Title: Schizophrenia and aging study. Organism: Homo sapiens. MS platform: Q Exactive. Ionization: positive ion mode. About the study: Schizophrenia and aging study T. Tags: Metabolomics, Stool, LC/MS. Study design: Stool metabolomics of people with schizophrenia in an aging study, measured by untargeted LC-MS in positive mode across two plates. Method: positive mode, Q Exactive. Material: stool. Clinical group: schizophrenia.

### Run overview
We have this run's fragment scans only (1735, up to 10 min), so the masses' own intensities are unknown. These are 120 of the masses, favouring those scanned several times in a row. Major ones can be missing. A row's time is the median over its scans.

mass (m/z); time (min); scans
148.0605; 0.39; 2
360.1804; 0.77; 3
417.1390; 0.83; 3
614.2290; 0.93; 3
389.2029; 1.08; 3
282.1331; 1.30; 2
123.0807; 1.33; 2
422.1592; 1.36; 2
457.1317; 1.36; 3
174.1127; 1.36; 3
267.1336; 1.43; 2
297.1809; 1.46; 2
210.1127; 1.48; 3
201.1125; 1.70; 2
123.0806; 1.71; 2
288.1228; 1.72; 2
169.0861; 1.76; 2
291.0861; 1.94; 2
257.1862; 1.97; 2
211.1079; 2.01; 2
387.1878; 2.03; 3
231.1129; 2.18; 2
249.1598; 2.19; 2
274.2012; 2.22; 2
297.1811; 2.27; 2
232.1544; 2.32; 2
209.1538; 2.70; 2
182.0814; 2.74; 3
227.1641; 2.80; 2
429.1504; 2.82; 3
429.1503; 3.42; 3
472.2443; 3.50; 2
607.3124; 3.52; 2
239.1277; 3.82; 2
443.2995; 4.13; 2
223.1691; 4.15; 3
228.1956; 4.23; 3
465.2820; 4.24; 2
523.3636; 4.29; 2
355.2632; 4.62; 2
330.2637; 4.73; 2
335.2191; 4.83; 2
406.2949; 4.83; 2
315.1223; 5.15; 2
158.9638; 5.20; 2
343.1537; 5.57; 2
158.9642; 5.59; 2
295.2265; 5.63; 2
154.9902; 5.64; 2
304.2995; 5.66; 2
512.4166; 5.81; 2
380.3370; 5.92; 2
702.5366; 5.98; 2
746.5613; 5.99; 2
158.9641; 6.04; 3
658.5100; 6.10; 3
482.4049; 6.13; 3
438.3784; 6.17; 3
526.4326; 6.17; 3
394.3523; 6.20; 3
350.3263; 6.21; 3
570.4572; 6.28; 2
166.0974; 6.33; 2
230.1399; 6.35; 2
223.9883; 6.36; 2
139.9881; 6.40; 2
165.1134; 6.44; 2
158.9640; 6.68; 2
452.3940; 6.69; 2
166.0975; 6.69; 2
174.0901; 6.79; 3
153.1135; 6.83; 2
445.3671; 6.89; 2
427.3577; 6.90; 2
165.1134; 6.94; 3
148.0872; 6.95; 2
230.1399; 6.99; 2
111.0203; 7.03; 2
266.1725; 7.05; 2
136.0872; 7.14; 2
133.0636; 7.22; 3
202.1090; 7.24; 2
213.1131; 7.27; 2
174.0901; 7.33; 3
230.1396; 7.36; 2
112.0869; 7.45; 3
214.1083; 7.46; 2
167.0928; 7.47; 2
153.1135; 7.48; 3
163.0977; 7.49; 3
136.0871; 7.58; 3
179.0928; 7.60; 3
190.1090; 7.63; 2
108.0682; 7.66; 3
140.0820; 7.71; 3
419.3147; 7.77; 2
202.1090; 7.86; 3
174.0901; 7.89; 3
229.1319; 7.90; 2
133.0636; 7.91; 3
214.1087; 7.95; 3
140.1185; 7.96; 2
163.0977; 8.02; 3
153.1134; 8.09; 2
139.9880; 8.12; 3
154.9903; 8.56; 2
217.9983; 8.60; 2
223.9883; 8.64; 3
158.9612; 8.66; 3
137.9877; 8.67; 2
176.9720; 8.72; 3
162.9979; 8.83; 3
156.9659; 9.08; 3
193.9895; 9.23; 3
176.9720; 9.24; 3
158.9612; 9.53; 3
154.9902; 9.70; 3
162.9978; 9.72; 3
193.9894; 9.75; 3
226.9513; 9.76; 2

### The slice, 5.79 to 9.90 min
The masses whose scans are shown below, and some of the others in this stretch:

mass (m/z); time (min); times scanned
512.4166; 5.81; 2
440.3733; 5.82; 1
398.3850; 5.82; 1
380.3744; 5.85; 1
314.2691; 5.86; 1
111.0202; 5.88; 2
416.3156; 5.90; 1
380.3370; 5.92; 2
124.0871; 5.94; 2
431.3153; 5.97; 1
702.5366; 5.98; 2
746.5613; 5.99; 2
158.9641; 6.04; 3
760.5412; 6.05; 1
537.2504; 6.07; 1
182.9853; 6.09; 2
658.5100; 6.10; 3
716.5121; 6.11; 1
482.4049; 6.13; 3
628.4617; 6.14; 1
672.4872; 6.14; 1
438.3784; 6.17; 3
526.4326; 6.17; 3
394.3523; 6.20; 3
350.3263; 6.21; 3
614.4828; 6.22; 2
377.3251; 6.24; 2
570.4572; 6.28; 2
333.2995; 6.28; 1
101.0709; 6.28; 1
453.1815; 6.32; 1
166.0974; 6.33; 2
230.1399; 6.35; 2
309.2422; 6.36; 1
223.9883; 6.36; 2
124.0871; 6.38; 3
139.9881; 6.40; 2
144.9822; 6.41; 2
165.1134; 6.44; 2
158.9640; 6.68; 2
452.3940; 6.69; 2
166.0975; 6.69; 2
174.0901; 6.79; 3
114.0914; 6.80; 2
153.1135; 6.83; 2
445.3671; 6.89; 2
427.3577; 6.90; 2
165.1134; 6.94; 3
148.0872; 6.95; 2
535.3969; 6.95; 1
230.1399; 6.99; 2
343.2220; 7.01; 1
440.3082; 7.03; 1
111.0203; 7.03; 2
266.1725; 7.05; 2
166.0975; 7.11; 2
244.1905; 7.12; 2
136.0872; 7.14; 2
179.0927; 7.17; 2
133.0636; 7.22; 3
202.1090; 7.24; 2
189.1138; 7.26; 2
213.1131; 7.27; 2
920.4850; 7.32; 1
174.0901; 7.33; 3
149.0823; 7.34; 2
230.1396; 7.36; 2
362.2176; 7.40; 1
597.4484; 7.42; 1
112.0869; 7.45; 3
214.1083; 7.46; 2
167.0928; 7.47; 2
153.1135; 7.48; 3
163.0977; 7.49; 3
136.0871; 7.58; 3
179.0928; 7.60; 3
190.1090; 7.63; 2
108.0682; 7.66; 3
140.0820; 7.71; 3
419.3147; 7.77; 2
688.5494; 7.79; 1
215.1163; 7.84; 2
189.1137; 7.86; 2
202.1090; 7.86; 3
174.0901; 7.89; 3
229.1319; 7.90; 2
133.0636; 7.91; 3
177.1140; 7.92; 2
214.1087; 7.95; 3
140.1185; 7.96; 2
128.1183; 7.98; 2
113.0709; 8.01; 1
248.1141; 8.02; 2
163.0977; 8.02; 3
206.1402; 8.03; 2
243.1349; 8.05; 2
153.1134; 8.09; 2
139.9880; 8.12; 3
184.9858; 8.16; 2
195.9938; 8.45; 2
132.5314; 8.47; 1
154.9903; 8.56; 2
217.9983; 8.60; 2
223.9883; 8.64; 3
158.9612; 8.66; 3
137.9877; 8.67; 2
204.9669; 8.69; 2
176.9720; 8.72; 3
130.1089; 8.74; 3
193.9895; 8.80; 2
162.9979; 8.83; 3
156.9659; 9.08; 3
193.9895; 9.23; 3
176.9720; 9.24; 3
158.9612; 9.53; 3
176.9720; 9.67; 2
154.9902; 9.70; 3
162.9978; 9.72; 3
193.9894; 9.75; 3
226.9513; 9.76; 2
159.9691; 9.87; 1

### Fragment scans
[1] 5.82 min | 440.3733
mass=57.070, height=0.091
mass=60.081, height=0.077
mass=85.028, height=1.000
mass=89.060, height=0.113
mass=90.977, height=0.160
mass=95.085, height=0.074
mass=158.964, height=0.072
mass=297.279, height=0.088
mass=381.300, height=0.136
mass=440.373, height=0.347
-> Lipid: CAR 19:1 (C26H49NO4, [M+H]+). The chain is known only by its carbons and double bonds.
Peak formulas, by exact mass:
  57.070 C4H9+
  60.081 C3H10N+
  85.028 C4H5O2+
  95.085 C7H11+
  297.279 C19H37O2+
  381.300 C23H41O4+
  440.373 precursor

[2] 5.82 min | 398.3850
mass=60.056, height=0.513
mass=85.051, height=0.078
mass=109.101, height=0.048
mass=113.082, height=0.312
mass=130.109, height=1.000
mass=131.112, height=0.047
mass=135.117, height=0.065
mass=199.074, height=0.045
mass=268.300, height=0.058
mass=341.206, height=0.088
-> Small ions: 135.117 C10H15+, 113.082 C4H9N4+. No confident formula. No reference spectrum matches.

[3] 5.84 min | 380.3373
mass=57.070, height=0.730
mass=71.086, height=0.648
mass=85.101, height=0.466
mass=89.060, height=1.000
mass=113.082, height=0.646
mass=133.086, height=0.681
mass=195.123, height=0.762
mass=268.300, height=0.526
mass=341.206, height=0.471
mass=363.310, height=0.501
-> Ion formula C20H46NO5+; adduct and structure open. Likely class: Organooxygen compounds.
Peak formulas, by exact mass:
  57.070 C4H9+
  71.086 C5H11+
  85.101 C6H13+
  195.123 C8H19O5+
  268.300 C18H38N+
  363.310 C20H43O5+

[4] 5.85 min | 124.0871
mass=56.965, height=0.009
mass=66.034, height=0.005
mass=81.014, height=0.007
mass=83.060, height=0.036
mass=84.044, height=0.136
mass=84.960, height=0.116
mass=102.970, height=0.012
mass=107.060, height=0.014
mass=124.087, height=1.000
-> Ion formula C6H10N3+; adduct and structure open. Possibly formed in the source.

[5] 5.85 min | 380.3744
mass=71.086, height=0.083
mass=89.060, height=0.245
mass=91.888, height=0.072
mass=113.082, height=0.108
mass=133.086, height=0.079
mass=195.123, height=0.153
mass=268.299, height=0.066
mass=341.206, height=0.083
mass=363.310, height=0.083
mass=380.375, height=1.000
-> Small ions: 133.086 C6H13O3+, 113.082 C4H9N4+, 89.060 C4H9O2+, 71.086 C5H11+. No confident formula. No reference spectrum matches.

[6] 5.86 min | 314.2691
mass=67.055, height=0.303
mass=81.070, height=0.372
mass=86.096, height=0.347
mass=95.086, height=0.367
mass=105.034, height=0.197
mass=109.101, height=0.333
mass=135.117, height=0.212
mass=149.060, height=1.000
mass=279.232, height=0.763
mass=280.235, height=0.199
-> Ion formula C18H36NO3+; adduct and structure open.
Peak formulas, by exact mass:
  67.055 C5H7+
  81.070 C6H9+
  95.086 C7H11+
  105.034 C7H5O+
  109.101 C8H13+
  135.117 C10H15+
  279.232 C18H31O2+

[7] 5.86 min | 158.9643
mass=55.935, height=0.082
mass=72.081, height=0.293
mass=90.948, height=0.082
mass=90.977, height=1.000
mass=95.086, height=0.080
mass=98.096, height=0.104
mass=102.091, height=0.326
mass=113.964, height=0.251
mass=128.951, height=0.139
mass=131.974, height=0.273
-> Reads as salt cluster ion. A better scan would help confirm this.

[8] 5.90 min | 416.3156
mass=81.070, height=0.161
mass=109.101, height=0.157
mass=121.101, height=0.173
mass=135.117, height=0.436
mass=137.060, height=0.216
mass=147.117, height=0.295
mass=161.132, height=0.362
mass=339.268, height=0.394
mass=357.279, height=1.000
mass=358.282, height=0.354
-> Ion formula C26H42NO3+; adduct and structure open. Likely class: Steroids and steroid derivatives.
Peak formulas, by exact mass:
  81.070 C6H9+
  109.101 C8H13+
  121.101 C9H13+
  135.117 C10H15+
  137.060 C8H9O2+
  147.117 C11H15+
  161.132 C12H17+
  339.268 C24H35O+
  357.279 C24H37O2+

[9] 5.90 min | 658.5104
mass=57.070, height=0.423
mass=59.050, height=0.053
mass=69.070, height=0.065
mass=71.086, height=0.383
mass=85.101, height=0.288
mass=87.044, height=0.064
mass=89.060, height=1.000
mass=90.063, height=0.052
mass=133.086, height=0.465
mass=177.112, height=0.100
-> Tentatively C13-Alcohol-10-ethoxylate, CCCCCCCCCCCCCOCCOCCOCCOCCOCCOCCOCCOCCOCCOCCO or a related isomer (C33H68O11, [M+NH4]+). Likely class: Organooxygen compounds.
Peak formulas, by exact mass:
  57.070 C4H9+
  59.050 C3H7O+
  69.070 C5H9+
  71.086 C5H11+
  85.101 C6H13+
  87.044 C4H7O2+
  89.060 C4H9O2+
  133.086 C6H13O3+
  177.112 C8H17O4+
Possible structures for C33H68O11 [M+NH4]+ (probability):
  C13-Alcohol-10-ethoxylate, CCCCCCCCCCCCCOCCOCCOCCOCCOCCOCCOCCOCCOCCOCCO, p=0.38
  CC(C)CCCCCCCCCCOCCOCCOCCOCCOCCOCCOCCOCCOCCOCCO, p=0.04
  other, p=0.58

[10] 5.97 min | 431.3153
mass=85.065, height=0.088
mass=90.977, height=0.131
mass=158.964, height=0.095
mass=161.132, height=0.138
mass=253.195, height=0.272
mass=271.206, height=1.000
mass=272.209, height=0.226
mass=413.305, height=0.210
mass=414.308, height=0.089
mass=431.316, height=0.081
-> Ion formula C27H43O4+; adduct and structure open. Likely class: Steroids and steroid derivatives.
Peak formulas, by exact mass:
  85.065 C5H9O+
  161.132 C12H17+
  253.195 C19H25+
  271.206 C19H27O+
  413.305 C27H41O3+
  431.316 precursor

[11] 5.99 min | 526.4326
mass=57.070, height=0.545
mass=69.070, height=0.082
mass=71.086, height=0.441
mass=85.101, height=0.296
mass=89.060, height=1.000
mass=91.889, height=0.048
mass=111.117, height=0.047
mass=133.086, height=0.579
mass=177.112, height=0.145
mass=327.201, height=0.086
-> Tentatively CCCCCCCCCCCCCOCCOCCOCCOCCOCCOCCOCCO or a related isomer (C27H56O8, [M+NH4]+). Likely class: Organooxygen compounds.
Peak formulas, by exact mass:
  57.070 C4H9+
  69.070 C5H9+
  71.086 C5H11+
  85.101 C6H13+
  111.117 C8H15+
  327.201 C14H31O8+

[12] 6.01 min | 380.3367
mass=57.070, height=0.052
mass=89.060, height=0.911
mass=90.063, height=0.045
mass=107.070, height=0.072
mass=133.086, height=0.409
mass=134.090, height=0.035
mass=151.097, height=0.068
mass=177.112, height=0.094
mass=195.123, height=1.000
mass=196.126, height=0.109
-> Tentatively 3,6,9,12-Tetraoxatetracosan-1-ol, CCCCCCCCCCCCOCCOCCOCCOCCO or a related isomer (C20H42O5, [M+NH4]+). Likely class: Organooxygen compounds.
Peak formulas, by exact mass:
  57.070 C4H9+
  107.070 C4H11O3+
  151.097 C6H15O4+
  195.123 C8H19O5+

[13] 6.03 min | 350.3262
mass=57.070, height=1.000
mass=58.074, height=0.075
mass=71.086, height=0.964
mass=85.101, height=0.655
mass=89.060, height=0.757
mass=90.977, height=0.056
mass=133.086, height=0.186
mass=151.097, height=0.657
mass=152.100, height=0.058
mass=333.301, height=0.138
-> Tentatively 2-[2-(2-tridecoxyethoxy)ethoxy]ethanol, CCCCCCCCCCCCCOCCOCCOCCO or a related isomer (C19H40O4, [M+NH4]+). Likely class: Organooxygen compounds.
Peak formulas, by exact mass:
  57.070 C4H9+
  71.086 C5H11+
  85.101 C6H13+
  151.097 C6H15O4+
  333.301 C19H41O4+

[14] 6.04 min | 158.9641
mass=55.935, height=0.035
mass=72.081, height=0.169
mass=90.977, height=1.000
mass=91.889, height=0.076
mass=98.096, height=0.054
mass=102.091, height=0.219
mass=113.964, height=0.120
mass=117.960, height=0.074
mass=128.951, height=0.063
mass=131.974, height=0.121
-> Reads as salt cluster ion. A better scan would help confirm this.

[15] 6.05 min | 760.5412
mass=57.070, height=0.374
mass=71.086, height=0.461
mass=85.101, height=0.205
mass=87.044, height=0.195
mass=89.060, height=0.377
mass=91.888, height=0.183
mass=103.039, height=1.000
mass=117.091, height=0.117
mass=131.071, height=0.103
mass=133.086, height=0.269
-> Tentatively CCCCCCCCCCCCCOCCOCCOCCOCCOCCOCCOCCOCCOCCOCCOCCOCC(=O)O or a related isomer (C37H74O14, [M+NH4]+). Likely class: Carboxylic acids and derivatives.
Peak formulas, by exact mass:
  57.070 C4H9+
  71.086 C5H11+
  85.101 C6H13+
  87.044 C4H7O2+
  89.060 C4H9O2+
  103.039 C4H7O3+
  117.091 C6H13O2+
  131.071 C6H11O3+
  133.086 C6H13O3+

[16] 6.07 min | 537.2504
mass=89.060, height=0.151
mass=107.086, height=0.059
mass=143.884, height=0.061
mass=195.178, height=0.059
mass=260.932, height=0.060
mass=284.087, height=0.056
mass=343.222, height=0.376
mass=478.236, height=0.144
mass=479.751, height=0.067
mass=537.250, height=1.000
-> Small ions: 107.086 C8H11+, 89.060 C4H9O2+. No confident formula. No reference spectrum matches.

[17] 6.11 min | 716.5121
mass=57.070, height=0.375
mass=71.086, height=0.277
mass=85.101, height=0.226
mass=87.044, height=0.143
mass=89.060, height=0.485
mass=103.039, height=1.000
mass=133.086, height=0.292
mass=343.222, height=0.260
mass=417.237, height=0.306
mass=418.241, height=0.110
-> Tentatively CCCCCCCCCCCCCOCCOCCOCCOCCOCCOCCOCCOCCOCCOCCOCC(=O)O or a related isomer (C35H70O13, [M+NH4]+). Likely class: Carboxylic acids and derivatives.
Peak formulas, by exact mass:
  57.070 C4H9+
  71.086 C5H11+
  85.101 C6H13+
  87.044 C4H7O2+
  89.060 C4H9O2+
  103.039 C4H7O3+
  133.086 C6H13O3+

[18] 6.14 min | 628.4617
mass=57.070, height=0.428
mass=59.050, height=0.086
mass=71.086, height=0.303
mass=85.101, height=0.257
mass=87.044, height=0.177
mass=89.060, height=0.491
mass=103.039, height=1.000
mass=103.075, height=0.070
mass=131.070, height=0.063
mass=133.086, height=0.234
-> Tentatively CCCCCCCCCCCCCOCCOCCOCCOCCOCCOCCOCCOCCOCC(=O)O or a related isomer (C31H62O11, [M+NH4]+). Likely class: Carboxylic acids and derivatives.
Peak formulas, by exact mass:
  57.070 C4H9+
  59.050 C3H7O+
  71.086 C5H11+
  85.101 C6H13+
  87.044 C4H7O2+
  89.060 C4H9O2+
  103.039 C4H7O3+
  103.075 C5H11O2+
  131.070 C6H11O3+
  133.086 C6H13O3+

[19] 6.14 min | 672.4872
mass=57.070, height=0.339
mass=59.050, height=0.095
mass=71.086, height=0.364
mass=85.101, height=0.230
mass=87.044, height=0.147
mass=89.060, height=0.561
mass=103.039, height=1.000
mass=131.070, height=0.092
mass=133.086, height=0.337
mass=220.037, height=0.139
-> Tentatively CCCCCCCCCCCCCOCCOCCOCCOCCOCCOCCOCCOCCOCCOCC(=O)O or a related isomer (C33H66O12, [M+NH4]+). Likely class: Carboxylic acids and derivatives.
Peak formulas, by exact mass:
  57.070 C4H9+
  59.050 C3H7O+
  71.086 C5H11+
  85.101 C6H13+
  87.044 C4H7O2+
  89.060 C4H9O2+
  103.039 C4H7O3+
  131.070 C6H11O3+
  133.086 C6H13O3+
  220.037 C11H8O5+•

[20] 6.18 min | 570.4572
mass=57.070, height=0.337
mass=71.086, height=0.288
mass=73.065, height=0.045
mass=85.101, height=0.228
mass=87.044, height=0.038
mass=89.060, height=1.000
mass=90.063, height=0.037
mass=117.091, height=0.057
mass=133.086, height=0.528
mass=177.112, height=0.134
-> Tentatively CCCCCCCCCCCCCOCCOCCOCCOCCOCCOCCOCCOCCO or a related isomer (C29H60O9, [M+NH4]+). Likely class: Organooxygen compounds.
Peak formulas, by exact mass:
  57.070 C4H9+
  71.086 C5H11+
  73.065 C4H9O+
  85.101 C6H13+
  89.060 C4H9O2+
  117.091 C6H13O2+
  133.086 C6H13O3+
  177.112 C8H17O4+
Possible structures for C29H60O9 [M+NH4]+ (probability):
  CCCCCCCCCCCCCOCCOCCOCCOCCOCCOCCOCCOCCO, p=0.41
  CC(C)CCCCCCCCCCOCCOCCOCCOCCOCCOCCOCCOCCO, p=0.10
  other, p=0.49

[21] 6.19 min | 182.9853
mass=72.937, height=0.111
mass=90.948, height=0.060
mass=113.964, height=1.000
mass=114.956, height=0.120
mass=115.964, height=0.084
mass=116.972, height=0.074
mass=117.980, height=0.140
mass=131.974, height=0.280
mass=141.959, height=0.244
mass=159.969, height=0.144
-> Reads as inorganic or metal-containing ion.

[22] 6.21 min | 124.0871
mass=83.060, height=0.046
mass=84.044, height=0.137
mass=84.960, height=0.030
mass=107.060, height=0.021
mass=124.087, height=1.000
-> Tentative composition C6H10N3+.

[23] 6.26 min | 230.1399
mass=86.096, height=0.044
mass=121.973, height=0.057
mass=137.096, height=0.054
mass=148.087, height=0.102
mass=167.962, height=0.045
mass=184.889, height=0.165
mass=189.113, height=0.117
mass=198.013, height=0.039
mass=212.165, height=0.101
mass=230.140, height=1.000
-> Tentative composition C12H16N5+. The call may need more than this one scan.

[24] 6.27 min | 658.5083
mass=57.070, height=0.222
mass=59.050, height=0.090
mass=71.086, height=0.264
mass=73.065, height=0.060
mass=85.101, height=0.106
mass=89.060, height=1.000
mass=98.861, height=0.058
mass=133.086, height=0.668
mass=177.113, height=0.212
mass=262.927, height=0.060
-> Tentatively C13-Alcohol-10-ethoxylate, CCCCCCCCCCCCCOCCOCCOCCOCCOCCOCCOCCOCCOCCOCCO or a related isomer (C33H68O11, [M+NH4]+). Likely class: Organooxygen compounds.
Peak formulas, by exact mass:
  57.070 C4H9+
  59.050 C3H7O+
  71.086 C5H11+
  73.065 C4H9O+
  85.101 C6H13+
  89.060 C4H9O2+
  133.086 C6H13O3+
  177.113 C8H17O4+
Possible structures for C33H68O11 [M+NH4]+ (probability):
  C13-Alcohol-10-ethoxylate, CCCCCCCCCCCCCOCCOCCOCCOCCOCCOCCOCCOCCOCCOCCO, p=0.38
  CC(C)CCCCCCCCCCOCCOCCOCCOCCOCCOCCOCCOCCOCCOCCO, p=0.04
  other, p=0.58

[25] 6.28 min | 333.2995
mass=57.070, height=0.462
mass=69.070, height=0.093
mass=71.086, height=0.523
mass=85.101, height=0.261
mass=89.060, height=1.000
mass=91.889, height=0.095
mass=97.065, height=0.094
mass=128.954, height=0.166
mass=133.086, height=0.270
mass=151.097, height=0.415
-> This mass peaks at the same time as that of scan 13, and together they fit one molecule, C19H40O4, as [M+NH4]+ there and [M+H]+ here. Tentatively 2-[2-(2-tridecoxyethoxy)ethoxy]ethanol, CCCCCCCCCCCCCOCCOCCOCCO or a related isomer (C19H40O4, [M+H]+). Likely class: Organooxygen compounds.
Peak formulas, by exact mass:
  57.070 C4H9+
  69.070 C5H9+
  71.086 C5H11+
  85.101 C6H13+
  97.065 C6H9O+
  151.097 C6H15O4+

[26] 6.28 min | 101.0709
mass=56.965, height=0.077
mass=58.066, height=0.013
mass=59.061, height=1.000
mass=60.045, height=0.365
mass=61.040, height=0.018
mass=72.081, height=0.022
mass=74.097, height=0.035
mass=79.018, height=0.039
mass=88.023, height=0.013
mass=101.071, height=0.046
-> Tentative composition C4H9N2O+.
Peak formulas, by exact mass:
  59.061 C2H7N2+
  60.045 C2H6NO+
  101.071 precursor

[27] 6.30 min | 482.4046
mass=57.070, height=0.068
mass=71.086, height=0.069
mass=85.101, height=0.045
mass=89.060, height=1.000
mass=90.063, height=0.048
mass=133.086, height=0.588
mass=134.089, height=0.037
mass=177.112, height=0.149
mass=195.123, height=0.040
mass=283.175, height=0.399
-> C25H56NO7+; most likely C25H52O7 as [M+NH4]+. No structure assigned. Likely class: Organooxygen compounds.
Peak formulas, by exact mass:
  57.070 C4H9+
  71.086 C5H11+
  85.101 C6H13+
  283.175 C12H27O7+
Possible structures for C25H52O7 [M+NH4]+ (probability):
  CCCCCCCCCCCCCOCCOCCOCCOCCOCCOCCO, p=0.27
  CCCCCCCCCCCC(C)OCCOCCOCCOCCOCCOCCO (in silico), p=0.08
  other, p=0.65

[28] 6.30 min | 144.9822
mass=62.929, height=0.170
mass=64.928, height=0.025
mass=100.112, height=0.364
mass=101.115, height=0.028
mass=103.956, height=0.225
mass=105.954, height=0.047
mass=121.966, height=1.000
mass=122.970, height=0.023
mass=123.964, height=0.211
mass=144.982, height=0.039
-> Reads as inorganic or metal-containing ion.

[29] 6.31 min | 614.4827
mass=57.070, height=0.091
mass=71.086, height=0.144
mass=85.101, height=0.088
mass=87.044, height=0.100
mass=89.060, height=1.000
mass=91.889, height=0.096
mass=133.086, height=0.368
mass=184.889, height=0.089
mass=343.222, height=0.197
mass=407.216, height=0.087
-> Tentatively CCCCCCCCCCCCCOCCOCCOCCOCCOCCOCCOCCOCCOCCO or a related isomer (C31H64O10, [M+NH4]+).
Peak formulas, by exact mass:
  57.070 C4H9+
  71.086 C5H11+
  85.101 C6H13+
  87.044 C4H7O2+
  89.060 C4H9O2+
  133.086 C6H13O3+
Possible structures for C31H64O10 [M+NH4]+ (probability):
  CCCCCCCCCCCCCOCCOCCOCCOCCOCCOCCOCCOCCOCCO, p=0.24
  other, p=0.76

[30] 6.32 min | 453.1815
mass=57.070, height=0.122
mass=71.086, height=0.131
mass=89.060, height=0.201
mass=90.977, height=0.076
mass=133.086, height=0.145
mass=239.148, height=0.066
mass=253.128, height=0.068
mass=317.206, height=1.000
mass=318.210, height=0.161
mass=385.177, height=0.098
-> Small ions: 133.086 C6H13O3+, 89.060 C4H9O2+, 71.086 C5H11+, 57.070 C4H9+. Tentative formulas, best first: C18H34N2O7PS+ 0.09. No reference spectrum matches.

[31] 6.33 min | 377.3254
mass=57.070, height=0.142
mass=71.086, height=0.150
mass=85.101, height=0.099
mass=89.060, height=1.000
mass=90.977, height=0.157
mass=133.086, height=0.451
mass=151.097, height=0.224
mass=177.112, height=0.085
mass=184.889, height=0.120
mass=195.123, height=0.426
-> Tentatively 2-[2-[2-(2-tridecoxyethoxy)ethoxy]ethoxy]ethanol, CCCCCCCCCCCCCOCCOCCOCCOCCO or a related isomer (C21H44O5, [M+H]+). Likely class: Organooxygen compounds.
Peak formulas, by exact mass:
  57.070 C4H9+
  71.086 C5H11+
  85.101 C6H13+
  151.097 C6H15O4+
  195.123 C8H19O5+

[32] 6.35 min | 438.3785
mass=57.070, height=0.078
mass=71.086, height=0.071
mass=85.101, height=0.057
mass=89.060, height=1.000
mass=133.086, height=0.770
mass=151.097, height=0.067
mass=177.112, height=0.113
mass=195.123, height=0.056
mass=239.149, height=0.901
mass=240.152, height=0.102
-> C23H52NO6+; most likely C23H48O6 as [M+NH4]+. No structure assigned. Likely class: Organooxygen compounds.
Peak formulas, by exact mass:
  57.070 C4H9+
  71.086 C5H11+
  85.101 C6H13+
  151.097 C6H15O4+
  195.123 C8H19O5+
  239.149 C10H23O6+
Possible structures for C23H48O6 [M+NH4]+ (probability):
  2-[2-[2-[2-(2-tridecoxyethoxy)ethoxy]ethoxy]ethoxy]ethanol, CCCCCCCCCCCCCOCCOCCOCCOCCOCCO, p=0.20
  CCCCCCCCCCCC(C)OCCOCCOCCOCCOCCO (in silico), p=0.11
  other, p=0.69

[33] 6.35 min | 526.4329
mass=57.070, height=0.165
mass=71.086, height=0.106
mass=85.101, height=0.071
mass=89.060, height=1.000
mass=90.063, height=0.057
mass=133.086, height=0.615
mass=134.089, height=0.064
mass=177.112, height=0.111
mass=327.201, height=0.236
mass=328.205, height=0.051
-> C27H60NO8+; most likely C27H56O8 as [M+NH4]+. No structure assigned. Likely class: Organooxygen compounds.
Peak formulas, by exact mass:
  57.070 C4H9+
  71.086 C5H11+
  85.101 C6H13+
  327.201 C14H31O8+
Possible structures for C27H56O8 [M+NH4]+ (probability):
  CCCCCCCCCCCCCOCCOCCOCCOCCOCCOCCOCCO, p=0.18
  CCCCCCCCCCCC(C)OCCOCCOCCOCCOCCOCCOCCO (in silico), p=0.06
  other, p=0.76

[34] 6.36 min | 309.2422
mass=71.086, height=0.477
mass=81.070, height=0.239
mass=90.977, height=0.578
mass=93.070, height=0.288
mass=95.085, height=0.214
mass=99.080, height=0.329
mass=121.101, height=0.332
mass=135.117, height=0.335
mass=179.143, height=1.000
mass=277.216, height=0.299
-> A weak lead: FA 18:3;O methyl ester, C19H32O3, [M+H]+.
Peak formulas, by exact mass:
  71.086 C5H11+
  81.070 C6H9+
  93.070 C7H9+
  95.085 C7H11+
  99.080 C6H11O+
  121.101 C9H13+
  135.117 C10H15+
  179.143 C12H19O+
  277.216 C18H29O2+

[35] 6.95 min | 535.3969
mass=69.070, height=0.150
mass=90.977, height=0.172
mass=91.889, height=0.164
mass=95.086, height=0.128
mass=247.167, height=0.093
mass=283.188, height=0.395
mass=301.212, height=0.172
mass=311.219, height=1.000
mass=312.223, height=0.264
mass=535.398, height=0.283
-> Tentative composition C30H56NaO6+.
Peak formulas, by exact mass:
  69.070 C5H9+
  95.086 C7H11+
  247.167 C14H24NaO2+
  283.188 C14H28NaO4+
  311.219 C16H32NaO4+
  535.398 precursor

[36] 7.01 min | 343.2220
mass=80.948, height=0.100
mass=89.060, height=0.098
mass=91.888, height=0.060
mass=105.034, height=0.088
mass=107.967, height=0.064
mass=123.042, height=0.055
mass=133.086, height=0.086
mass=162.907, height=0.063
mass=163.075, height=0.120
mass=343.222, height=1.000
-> Small ions: 133.086 C6H13O3+, 89.060 C4H9O2+. No confident formula. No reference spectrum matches.

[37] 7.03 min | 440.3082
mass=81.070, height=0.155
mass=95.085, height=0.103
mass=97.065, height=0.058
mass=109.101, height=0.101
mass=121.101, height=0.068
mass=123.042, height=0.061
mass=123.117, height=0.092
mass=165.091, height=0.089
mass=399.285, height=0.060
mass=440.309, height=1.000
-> Small ions: 123.117 C9H15+, 121.101 C9H13+, 109.101 C8H13+, 97.065 C6H9O+, 95.085 C7H11+, 81.070 C6H9+. No confident formula. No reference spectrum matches.

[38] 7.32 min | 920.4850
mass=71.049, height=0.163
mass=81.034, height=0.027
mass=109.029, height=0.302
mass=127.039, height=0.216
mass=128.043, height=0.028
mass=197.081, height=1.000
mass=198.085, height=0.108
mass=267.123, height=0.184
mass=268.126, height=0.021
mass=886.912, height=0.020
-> C44H74NO19+; most likely C44H70O19 as [M+NH4]+. No structure assigned.
Peak formulas, by exact mass:
  71.049 C4H7O+
  109.029 C6H5O2+
  127.039 C6H7O3+
  197.081 C10H13O4+
  267.123 C14H19O5+
Possible structures for C44H70O19 [M+NH4]+ (probability):
  CC(C)C(=O)OCC1OC(OC2(COC(=O)C(C)C)OC(COC(=O)C(C)C)C(OC(=O)C(C)C)C2OC(=O)C(C)C)C(OC(=O)C(C)C)C(OC(=O)C(C)C)C1OC(=O)C(C)C, p=0.24
  CC(C)C(=O)OCC1OC(OC2OC(COC(=O)C(C)C)C(OC(=O)C(C)C)C(OC(=O)C(C)C)C2OC(=O)C(C)C)C(OC(=O)C(C)C)C(OC(=O)C(C)C)C1OC(=O)C(C)C, p=0.11
  CC(C)C(=O)OCC1OC(OC2C(COC(=O)C(C)C)OC(OC(=O)C(C)C)C(OC(=O)C(C)C)C2OC(=O)C(C)C)C(OC(=O)C(C)C)C(OC(=O)C(C)C)C1OC(=O)C(C)C, p=0.10
  CCCC(=O)OCC1OC(OC2C(COC(=O)CCC)OC(OC(=O)CCC)C(OC(=O)CCC)C2OC(=O)CCC)C(OC(=O)CCC)C(OC(=O)CCC)C1OC(=O)CCC, p=0.06
  CCCC(=O)OCC1OC(OC2(COC(=O)CCC)OC(COC(=O)CCC)C(OC(=O)CCC)C2OC(=O)CCC)C(OC(=O)CCC)C(OC(=O)CCC)C1OC(=O)CCC, p=0.06
  other, p=0.43

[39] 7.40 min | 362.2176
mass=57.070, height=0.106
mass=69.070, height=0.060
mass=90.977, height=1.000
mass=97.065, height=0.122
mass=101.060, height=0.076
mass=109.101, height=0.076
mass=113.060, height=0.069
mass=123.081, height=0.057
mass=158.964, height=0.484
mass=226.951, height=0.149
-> Small ions: 123.081 C8H11O+, 113.060 C6H9O2+, 109.101 C8H13+, 101.060 C5H9O2+, 97.065 C6H9O+, 69.070 C5H9+, 57.070 C4H9+. No confident formula. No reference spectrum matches.

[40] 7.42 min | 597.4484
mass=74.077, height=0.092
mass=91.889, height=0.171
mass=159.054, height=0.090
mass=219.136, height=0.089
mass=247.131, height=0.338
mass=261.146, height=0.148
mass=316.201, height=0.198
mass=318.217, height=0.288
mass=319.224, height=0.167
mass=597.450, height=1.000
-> No confident formula. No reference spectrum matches.

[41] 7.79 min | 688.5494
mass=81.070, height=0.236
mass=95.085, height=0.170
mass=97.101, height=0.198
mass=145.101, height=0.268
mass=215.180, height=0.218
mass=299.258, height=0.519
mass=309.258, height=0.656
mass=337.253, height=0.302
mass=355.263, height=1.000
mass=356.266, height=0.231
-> Tentative formulas, best first: C42H74NO6+ 0.58. If right, neutral C42H70O6, [M+NH4]+. If C42H74NO6+: fragment formulas: 355.263 C24H35O2+, 337.253 C24H33O+, 309.258 C23H33+, 299.258 C18H35O3+, 215.180 C16H23+, 145.101 C11H13+, 97.101 C7H13+, 95.085 C7H11+, 81.070 C6H9+. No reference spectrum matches.

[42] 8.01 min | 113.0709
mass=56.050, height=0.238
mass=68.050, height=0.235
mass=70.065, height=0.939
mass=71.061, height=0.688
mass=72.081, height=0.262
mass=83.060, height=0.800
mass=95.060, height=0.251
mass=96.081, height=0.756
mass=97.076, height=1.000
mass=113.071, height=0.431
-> C5H9N2O+; most likely C5H8N2O as [M+H]+. No structure assigned.
Peak formulas, by exact mass:
  56.050 C3H6N+
  68.050 C4H6N+
  70.065 C4H8N+
  71.061 C3H7N2+
  83.060 C4H7N2+
  95.060 C5H7N2+
  113.071 precursor

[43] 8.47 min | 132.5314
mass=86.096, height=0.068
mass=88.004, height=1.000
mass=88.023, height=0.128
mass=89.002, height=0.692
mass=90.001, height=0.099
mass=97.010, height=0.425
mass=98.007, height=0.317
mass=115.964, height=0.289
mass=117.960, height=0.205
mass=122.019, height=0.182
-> No confident formula. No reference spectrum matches.

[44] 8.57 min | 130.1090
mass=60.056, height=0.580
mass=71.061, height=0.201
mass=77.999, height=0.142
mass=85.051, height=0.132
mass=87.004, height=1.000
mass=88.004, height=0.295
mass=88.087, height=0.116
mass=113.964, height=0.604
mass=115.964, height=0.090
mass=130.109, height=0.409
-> C4H12N5+; most likely C4H11N5 as [M+H]+. No structure assigned. Some main peaks are unassigned, so the spectrum may be mixed.

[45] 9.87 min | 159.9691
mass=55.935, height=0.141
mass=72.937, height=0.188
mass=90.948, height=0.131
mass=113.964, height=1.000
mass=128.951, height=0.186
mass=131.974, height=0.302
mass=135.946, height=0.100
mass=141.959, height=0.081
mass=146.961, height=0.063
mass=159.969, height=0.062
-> Reads as inorganic or metal-containing ion.

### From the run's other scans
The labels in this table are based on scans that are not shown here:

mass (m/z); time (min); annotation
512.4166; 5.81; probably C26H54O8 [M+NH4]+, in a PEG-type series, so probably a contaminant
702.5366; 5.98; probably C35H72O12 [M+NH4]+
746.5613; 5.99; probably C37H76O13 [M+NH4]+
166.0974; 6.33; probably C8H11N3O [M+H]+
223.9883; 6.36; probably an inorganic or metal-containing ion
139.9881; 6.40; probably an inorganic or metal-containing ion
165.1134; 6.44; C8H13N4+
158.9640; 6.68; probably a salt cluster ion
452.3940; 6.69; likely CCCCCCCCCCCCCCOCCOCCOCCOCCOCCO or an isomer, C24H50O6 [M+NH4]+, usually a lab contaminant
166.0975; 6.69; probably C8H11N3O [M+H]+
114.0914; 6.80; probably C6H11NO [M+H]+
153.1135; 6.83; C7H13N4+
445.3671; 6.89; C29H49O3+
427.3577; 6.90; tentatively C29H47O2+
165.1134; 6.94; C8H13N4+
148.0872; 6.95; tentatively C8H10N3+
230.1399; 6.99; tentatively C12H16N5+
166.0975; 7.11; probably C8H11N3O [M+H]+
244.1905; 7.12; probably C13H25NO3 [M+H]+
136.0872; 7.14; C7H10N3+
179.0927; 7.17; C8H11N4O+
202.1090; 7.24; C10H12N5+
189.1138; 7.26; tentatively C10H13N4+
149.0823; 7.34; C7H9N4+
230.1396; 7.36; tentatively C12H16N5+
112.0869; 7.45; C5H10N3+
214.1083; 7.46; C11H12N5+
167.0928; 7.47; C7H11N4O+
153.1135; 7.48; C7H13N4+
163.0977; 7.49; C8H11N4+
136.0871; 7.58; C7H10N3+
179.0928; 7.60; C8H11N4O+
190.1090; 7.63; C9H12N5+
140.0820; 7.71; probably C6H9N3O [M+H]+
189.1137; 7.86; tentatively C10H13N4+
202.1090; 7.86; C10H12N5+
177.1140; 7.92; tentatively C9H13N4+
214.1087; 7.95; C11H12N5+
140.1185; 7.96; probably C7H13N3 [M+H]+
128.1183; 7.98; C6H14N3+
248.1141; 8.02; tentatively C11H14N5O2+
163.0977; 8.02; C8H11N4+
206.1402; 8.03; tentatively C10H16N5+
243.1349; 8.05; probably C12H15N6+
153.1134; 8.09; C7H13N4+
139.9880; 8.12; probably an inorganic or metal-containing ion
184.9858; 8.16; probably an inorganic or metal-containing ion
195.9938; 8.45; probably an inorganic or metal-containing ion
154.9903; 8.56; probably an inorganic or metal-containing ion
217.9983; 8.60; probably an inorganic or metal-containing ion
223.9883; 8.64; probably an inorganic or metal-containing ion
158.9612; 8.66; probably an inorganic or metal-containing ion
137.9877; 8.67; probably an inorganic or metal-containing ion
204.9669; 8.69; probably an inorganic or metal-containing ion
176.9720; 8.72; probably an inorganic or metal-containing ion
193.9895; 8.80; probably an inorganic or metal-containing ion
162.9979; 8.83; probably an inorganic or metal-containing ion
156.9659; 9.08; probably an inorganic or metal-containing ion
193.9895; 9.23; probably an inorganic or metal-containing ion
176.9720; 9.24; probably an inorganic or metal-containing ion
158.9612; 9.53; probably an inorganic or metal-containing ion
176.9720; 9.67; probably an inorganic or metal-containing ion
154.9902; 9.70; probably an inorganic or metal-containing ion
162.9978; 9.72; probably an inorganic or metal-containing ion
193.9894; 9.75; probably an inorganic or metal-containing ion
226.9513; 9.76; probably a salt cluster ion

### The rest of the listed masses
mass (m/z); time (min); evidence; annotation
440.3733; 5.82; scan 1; CAR 19:1, C26H49NO4 [M+H]+
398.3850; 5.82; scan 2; no label
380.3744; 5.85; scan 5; no label
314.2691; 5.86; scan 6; C18H36NO3+
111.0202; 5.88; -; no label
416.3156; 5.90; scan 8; C26H42NO3+
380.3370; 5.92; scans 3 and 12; tentatively 3,6,9,12-Tetraoxatetracosan-1-ol or an isomer, C20H42O5 [M+NH4]+, usually a lab contaminant
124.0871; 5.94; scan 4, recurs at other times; probably C6H10N3+ (perhaps background, or a peak's tail)
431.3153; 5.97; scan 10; C27H43O4+
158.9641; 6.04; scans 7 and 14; probably a salt cluster ion
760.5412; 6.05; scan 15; tentatively CCCCCCCCCCCCCOCCOCCOCCOCCOCCOCCOCCOCCOCCOCCOCCOCC(=O)O or an isomer, C37H74O14 [M+NH4]+, usually a lab contaminant
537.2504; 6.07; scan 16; no label
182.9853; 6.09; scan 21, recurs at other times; probably an inorganic or metal-containing ion (perhaps background, or a peak's tail)
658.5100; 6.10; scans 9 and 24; tentatively C13-Alcohol-10-ethoxylate or an isomer, C33H68O11 [M+NH4]+, usually a lab contaminant
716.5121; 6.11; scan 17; tentatively CCCCCCCCCCCCCOCCOCCOCCOCCOCCOCCOCCOCCOCCOCCOCC(=O)O or an isomer, C35H70O13 [M+NH4]+, usually a lab contaminant
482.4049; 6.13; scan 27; probably C25H52O7 [M+NH4]+, in a PEG-type series, so probably a contaminant
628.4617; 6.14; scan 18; tentatively CCCCCCCCCCCCCOCCOCCOCCOCCOCCOCCOCCOCCOCC(=O)O or an isomer, C31H62O11 [M+NH4]+, usually a lab contaminant
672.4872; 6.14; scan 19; tentatively CCCCCCCCCCCCCOCCOCCOCCOCCOCCOCCOCCOCCOCCOCC(=O)O or an isomer, C33H66O12 [M+NH4]+, usually a lab contaminant
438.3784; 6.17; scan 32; probably C23H48O6 [M+NH4]+, in a PEG-type series, so probably a contaminant
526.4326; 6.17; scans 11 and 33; tentatively CCCCCCCCCCCCCOCCOCCOCCOCCOCCOCCOCCO or an isomer, C27H56O8 [M+NH4]+, usually a lab contaminant
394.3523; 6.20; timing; probably [M+NH4]+ of the molecule that gives 377.3251 (C21H44O5), usually a lab contaminant
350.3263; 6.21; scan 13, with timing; probably [M+NH4]+ of the molecule that gives 333.2995 (tentatively 2-[2-(2-tridecoxyethoxy)ethoxy]ethanol or an isomer), usually a lab contaminant
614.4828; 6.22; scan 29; tentatively CCCCCCCCCCCCCOCCOCCOCCOCCOCCOCCOCCOCCOCCO or an isomer, C31H64O10 [M+NH4]+, usually a lab contaminant
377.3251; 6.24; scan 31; tentatively 2-[2-[2-(2-tridecoxyethoxy)ethoxy]ethoxy]ethanol or an isomer, C21H44O5 [M+H]+, usually a lab contaminant
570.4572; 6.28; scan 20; tentatively CCCCCCCCCCCCCOCCOCCOCCOCCOCCOCCOCCOCCO or an isomer, C29H60O9 [M+NH4]+, usually a lab contaminant
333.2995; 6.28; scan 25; tentatively 2-[2-(2-tridecoxyethoxy)ethoxy]ethanol or an isomer, C19H40O4 [M+H]+, usually a lab contaminant
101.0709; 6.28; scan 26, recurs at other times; tentatively C4H9N2O+ (perhaps background, or a peak's tail)
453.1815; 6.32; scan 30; no label
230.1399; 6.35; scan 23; tentatively C12H16N5+
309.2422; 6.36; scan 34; tentatively FA 18:3;O methyl ester, C19H32O3 [M+H]+
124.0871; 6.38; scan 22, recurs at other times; tentatively C6H10N3+ (perhaps background, or a peak's tail)
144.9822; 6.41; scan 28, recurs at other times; probably an inorganic or metal-containing ion (perhaps background, or a peak's tail)
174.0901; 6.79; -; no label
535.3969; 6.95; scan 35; tentatively C30H56NaO6+
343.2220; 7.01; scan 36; no label
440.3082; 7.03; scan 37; no label
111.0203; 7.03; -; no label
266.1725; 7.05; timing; probably [M+Na]+ of the molecule that gives 244.1905 (C13H25NO3)
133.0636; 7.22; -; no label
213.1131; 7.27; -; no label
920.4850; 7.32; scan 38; probably C44H70O19 [M+NH4]+
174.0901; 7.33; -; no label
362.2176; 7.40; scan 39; no label
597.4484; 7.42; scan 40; no label
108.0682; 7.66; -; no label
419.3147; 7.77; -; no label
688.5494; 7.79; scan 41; no label
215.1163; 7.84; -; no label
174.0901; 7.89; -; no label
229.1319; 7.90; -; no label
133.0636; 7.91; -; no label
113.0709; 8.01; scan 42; probably C5H8N2O [M+H]+
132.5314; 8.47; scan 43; no label
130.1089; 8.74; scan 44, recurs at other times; probably C4H11N5 [M+H]+ (the spectrum may be mixed) (perhaps background, or a peak's tail)
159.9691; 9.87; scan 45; probably an inorganic or metal-containing ion

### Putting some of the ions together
- At 6.24 min, 2 masses probably come from one molecule, tentatively 2-[2-[2-(2-tridecoxyethoxy)ethoxy]ethoxy]ethanol or an isomer (C21H44O5), usually a lab contaminant: 377.3251 [M+H]+ and 394.3523 [M+NH4]+.
- At 6.28 min, 2 masses probably come from one molecule, tentatively 2-[2-(2-tridecoxyethoxy)ethoxy]ethanol or an isomer (C19H40O4), usually a lab contaminant: 333.2995 [M+H]+ and 350.3263 [M+NH4]+.
- At 7.12 min, 2 masses probably come from one molecule, C13H25NO3: 244.1905 [M+H]+ and 266.1725 [M+Na]+.